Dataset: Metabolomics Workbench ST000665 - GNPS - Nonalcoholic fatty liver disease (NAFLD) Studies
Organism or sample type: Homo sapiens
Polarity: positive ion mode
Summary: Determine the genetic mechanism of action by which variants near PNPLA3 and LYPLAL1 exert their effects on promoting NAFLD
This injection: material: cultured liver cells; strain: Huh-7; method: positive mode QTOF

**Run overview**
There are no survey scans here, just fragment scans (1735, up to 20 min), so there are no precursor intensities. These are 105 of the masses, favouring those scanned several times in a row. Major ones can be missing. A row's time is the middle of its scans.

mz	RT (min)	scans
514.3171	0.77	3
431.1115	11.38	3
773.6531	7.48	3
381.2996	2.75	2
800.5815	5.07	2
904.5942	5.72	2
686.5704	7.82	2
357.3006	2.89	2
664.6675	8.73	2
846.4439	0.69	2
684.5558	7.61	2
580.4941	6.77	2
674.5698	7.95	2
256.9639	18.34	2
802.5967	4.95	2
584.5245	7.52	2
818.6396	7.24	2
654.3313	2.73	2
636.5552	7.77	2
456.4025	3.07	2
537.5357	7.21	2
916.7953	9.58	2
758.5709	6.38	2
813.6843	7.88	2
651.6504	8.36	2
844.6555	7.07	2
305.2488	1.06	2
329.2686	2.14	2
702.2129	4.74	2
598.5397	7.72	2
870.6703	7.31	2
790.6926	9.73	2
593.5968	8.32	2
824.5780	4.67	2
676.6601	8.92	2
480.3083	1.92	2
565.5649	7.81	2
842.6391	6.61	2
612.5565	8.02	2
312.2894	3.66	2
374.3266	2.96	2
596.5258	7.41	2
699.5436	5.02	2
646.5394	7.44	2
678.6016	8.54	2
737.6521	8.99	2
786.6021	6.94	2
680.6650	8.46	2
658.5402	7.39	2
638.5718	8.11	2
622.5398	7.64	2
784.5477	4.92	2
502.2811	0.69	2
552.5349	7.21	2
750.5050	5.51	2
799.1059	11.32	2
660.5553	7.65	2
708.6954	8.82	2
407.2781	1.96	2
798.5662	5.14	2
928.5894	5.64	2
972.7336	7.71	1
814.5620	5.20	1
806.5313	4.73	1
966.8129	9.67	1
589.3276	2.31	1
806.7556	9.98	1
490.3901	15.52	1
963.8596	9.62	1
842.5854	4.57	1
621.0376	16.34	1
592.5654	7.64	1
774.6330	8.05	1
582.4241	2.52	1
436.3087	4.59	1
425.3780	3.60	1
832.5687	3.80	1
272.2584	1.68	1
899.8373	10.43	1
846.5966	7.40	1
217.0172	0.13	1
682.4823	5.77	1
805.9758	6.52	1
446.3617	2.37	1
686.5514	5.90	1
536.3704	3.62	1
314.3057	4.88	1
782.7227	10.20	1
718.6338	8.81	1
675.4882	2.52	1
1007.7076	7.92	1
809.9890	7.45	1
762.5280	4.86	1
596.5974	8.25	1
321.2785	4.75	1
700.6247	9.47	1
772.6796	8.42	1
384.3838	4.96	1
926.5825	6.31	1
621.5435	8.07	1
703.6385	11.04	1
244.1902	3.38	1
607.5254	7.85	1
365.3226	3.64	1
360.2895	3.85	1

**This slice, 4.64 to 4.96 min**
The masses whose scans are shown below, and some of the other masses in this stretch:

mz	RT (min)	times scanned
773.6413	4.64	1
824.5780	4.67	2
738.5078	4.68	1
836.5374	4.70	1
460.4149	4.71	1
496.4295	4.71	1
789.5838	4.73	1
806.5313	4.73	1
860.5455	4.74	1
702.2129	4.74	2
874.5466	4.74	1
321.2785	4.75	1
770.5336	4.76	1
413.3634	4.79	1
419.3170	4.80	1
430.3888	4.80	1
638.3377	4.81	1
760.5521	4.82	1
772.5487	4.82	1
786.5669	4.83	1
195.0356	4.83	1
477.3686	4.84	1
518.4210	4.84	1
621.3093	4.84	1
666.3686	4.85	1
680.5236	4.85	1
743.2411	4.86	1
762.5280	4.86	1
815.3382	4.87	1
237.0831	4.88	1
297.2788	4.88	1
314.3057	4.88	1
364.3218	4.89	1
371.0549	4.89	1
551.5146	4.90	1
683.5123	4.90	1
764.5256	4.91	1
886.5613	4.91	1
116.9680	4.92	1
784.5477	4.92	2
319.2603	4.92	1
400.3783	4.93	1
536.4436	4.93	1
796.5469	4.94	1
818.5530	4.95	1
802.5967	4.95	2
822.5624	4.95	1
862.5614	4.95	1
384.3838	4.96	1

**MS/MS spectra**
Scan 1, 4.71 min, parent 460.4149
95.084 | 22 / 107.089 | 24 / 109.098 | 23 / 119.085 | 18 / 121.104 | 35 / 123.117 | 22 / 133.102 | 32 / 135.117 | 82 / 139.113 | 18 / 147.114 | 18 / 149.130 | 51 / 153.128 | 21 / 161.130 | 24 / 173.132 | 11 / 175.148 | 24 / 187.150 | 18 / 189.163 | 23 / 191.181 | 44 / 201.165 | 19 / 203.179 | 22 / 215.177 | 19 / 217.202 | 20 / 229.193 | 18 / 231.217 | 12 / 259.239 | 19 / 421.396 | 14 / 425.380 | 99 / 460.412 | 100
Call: Mass differences fit H2O + NH3 to 425.380. Fragments with one fitting formula: 135.117 C10H15+, 133.102 C10H13+, 123.117 C9H15+, 119.085 C9H11+.

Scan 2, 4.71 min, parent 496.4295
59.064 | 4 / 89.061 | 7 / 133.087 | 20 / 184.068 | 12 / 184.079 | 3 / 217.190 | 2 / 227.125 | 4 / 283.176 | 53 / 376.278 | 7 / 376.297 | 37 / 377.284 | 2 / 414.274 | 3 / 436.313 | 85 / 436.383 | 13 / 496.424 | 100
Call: Fragments with one fitting formula: 133.087 C6H13O3+, 89.061 C4H9O2+. Often a marker: 133.087 (polyethylene glycol unit); isomers are possible.

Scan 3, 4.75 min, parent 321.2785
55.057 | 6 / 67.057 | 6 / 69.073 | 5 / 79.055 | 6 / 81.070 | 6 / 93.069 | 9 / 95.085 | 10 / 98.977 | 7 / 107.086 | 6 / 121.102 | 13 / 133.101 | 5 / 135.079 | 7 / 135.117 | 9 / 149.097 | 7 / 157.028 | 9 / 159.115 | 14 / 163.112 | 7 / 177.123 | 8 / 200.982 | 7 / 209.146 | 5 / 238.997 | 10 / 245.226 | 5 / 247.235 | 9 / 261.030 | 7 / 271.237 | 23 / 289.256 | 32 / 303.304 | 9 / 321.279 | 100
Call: Composition C21H37O2+; not identified further.

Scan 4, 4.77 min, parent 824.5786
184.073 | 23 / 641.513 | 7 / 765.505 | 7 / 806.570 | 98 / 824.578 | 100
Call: Tentatively the lipid PC 38:5;O (C46H82NO9P, [M+H]+).
Annotated peaks: 824.578: precursor; 806.570: C46H81NO8P+ (H2O lost); 765.505: C43H74O9P+ (C3H9N lost); 184.073: C5H15NO4P+

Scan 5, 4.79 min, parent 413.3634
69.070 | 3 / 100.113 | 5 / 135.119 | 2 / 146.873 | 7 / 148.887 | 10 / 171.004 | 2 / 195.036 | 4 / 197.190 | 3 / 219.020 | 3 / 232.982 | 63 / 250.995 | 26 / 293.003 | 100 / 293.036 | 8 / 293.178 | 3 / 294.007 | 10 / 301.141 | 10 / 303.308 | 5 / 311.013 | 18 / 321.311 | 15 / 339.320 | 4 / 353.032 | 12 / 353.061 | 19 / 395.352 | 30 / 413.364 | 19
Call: Tentative composition C25H49O4+. This ion alone may not settle the call.

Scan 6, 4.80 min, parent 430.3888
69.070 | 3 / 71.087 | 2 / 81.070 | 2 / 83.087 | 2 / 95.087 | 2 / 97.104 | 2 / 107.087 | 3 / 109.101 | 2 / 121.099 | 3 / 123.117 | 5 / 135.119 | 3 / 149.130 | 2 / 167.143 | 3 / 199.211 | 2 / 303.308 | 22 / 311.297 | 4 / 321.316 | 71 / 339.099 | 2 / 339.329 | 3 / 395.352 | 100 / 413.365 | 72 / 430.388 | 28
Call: Ion C25H52NO4+, likely [M+NH4]+ of C25H48O4; structure open. Likely class: Glycerolipids.
Annotated peaks: 430.388: precursor; 413.365: C25H49O4+ (NH3 lost); 395.352: C25H47O3+ (H2O + NH3 lost); 321.316: C22H41O+; 123.117: C9H15+

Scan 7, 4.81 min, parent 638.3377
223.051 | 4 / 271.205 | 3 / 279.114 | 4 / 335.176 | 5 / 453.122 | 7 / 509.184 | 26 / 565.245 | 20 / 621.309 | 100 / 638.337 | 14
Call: Tentative composition C33H54NO7P2+.
Chance of each structure for C33H50O7P2 [M+NH4]+: CC(C)(C)c1ccc(OP2OCC3(CO2)COP(=O)(Oc2ccc(C(C)(C)C)cc2C(C)(C)C)OC3)c(C(C)(C)C)c1 0.39; something else 0.61
Annotated peaks: 638.337: precursor; 621.309: C33H51O7P2+ (NH3 lost); 565.245: C29H43O7P2+ (C4H11N lost); 509.184: C25H35O7P2+ (C8H19N lost); 453.122: C21H27O7P2+ (C12H27N lost)

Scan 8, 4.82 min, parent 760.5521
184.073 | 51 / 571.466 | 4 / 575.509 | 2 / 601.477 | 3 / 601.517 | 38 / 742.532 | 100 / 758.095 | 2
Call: Tentative composition C41H79NO9P+. This scan alone may not settle the call.

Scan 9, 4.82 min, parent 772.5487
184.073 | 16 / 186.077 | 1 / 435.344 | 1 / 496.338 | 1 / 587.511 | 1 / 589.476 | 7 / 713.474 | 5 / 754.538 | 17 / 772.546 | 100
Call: Mass differences fit H2O to 754.538, C3H9N to 713.474.

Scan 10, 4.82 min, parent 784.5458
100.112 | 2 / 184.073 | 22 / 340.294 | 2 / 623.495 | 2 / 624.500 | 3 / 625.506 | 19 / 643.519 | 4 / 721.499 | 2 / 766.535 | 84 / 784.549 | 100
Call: Tentative composition C43H79NO9P+. This scan alone may not settle the call.
Annotated peaks: 784.549: precursor; 766.535: C43H77NO8P+ (H2O lost); 184.073: C5H15NO4P+

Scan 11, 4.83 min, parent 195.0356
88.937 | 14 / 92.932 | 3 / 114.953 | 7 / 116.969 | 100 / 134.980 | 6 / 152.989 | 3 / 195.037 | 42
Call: Reads as inorganic or metal-containing ion.

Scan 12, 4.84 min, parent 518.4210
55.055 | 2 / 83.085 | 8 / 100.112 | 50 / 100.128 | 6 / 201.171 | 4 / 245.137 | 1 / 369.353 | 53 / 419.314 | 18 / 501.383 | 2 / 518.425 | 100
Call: Ranked ion formulas (unconfirmed): C32H56NO4+ 0.80. Assuming C32H56NO4+: assigned ions: 419.314 C26H43O4+, 369.353 C27H45+, 100.112 C6H14N+, 83.085 C6H11+.

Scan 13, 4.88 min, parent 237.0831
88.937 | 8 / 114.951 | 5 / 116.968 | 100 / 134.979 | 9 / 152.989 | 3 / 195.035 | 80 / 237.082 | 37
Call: Reads as inorganic or metal-containing ion.

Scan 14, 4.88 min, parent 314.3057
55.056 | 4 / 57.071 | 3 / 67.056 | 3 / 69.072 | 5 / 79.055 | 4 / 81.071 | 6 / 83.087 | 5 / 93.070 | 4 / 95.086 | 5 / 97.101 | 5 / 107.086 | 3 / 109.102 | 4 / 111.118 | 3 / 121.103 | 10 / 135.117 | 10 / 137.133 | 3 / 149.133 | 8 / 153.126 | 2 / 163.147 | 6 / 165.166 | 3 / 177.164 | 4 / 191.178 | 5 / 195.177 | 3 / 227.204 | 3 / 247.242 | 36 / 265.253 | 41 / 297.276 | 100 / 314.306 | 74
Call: Composition C19H40NO2+; not identified further.

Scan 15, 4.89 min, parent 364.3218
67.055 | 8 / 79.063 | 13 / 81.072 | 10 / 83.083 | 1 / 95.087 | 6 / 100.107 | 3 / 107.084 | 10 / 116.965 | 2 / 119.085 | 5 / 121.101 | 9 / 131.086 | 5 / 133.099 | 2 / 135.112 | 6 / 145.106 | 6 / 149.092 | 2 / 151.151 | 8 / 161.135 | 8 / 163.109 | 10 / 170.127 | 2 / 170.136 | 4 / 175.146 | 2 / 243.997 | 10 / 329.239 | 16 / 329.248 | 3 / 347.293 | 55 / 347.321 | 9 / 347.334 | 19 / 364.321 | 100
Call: Tentative composition C23H42NO2+.

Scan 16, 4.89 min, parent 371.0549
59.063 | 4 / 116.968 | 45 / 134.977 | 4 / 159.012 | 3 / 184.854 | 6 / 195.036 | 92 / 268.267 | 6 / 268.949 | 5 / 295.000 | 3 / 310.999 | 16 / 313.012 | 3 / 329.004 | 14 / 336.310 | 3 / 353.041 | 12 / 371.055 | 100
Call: Reads as metal adduct ion.

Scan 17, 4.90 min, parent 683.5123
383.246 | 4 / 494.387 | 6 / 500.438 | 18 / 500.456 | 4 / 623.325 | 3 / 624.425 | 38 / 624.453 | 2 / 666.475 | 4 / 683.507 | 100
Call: Tentative composition C36H73N2NaO6P+. This scan alone may not settle the call.

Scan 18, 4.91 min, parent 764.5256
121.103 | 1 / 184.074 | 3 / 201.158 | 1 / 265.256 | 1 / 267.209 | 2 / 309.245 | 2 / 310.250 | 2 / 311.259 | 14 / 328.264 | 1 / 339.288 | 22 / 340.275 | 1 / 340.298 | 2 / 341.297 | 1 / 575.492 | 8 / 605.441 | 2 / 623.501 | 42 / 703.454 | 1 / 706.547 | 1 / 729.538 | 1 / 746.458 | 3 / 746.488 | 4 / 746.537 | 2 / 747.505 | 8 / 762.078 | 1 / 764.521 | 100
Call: Tentative composition C43H75NO8P+. This scan alone may not settle the call.

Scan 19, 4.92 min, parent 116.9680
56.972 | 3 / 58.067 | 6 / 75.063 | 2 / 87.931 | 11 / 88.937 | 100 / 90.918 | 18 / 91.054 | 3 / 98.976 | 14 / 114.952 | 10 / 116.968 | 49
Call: Reads as inorganic or metal-containing ion.

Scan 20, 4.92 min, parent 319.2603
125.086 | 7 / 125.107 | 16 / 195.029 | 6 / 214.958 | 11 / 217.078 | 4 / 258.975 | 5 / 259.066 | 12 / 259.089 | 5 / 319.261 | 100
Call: Composition C19H36NaO2+; not identified further. This ion alone may not settle the call.

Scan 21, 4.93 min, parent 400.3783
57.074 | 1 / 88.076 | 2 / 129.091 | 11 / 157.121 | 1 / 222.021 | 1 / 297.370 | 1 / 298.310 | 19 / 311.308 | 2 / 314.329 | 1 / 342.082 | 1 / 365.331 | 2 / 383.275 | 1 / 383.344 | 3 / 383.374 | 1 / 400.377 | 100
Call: Tentative composition C24H50NO3+.
Annotated peaks: 400.377: precursor; 298.310: C19H40NO+ (C5H10O2 lost); 129.091: C7H13O2+; 88.076: C4H10NO+

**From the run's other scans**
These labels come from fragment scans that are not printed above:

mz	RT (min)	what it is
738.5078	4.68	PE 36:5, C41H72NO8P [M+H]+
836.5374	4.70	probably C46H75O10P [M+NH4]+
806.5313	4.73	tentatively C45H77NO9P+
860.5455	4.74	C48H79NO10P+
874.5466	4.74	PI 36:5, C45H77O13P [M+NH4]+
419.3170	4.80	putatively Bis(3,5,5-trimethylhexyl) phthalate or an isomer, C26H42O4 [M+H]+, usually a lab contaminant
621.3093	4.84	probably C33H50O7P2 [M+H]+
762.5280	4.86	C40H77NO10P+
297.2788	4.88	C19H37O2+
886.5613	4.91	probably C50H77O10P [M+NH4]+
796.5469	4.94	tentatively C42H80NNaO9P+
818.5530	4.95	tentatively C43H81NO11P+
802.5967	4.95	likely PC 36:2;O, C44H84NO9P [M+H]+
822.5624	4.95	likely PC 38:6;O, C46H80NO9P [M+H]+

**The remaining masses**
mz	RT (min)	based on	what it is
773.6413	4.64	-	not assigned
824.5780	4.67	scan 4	tentatively PC 38:5;O, C46H82NO9P [M+H]+
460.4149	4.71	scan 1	not assigned
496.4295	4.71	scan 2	not assigned
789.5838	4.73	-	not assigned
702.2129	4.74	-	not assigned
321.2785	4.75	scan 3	probably C21H37O2+
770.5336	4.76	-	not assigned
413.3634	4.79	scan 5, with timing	probably [M+H]+ of the molecule that gives 430.3888 (C25H48O4)
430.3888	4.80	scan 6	probably C25H48O4 [M+NH4]+
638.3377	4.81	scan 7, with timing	probably [M+NH4]+ of the molecule that gives 621.3093 (C33H50O7P2)
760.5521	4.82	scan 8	tentatively C41H79NO9P+
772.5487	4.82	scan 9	not assigned
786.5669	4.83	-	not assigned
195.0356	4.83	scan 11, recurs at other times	probably an inorganic or metal-containing ion (perhaps background, or a peak's tail)
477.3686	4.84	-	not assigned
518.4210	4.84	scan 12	not assigned
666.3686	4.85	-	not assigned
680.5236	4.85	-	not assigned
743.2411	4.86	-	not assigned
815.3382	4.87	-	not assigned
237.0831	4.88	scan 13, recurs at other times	probably an inorganic or metal-containing ion (perhaps background, or a peak's tail)
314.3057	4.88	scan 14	probably C19H40NO2+
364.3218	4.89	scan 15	tentatively C23H42NO2+
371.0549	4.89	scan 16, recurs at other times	probably a metal adduct ion (perhaps background, or a peak's tail)
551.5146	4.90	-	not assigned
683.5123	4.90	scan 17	tentatively C36H73N2NaO6P+
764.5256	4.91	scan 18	tentatively C43H75NO8P+
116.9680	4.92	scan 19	probably an inorganic or metal-containing ion
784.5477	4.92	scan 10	tentatively C43H79NO9P+
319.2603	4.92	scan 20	probably C19H36NaO2+
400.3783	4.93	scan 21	tentatively C24H50NO3+
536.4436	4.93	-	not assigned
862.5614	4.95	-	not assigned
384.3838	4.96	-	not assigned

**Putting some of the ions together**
- At 4.80 min, 2 masses probably come from one molecule, C25H48O4: 430.3888 [M+NH4]+ and 413.3634 [M+H]+.
- At 4.84 min, 2 masses probably come from one molecule, C33H50O7P2: 621.3093 [M+H]+ and 638.3377 [M+NH4]+.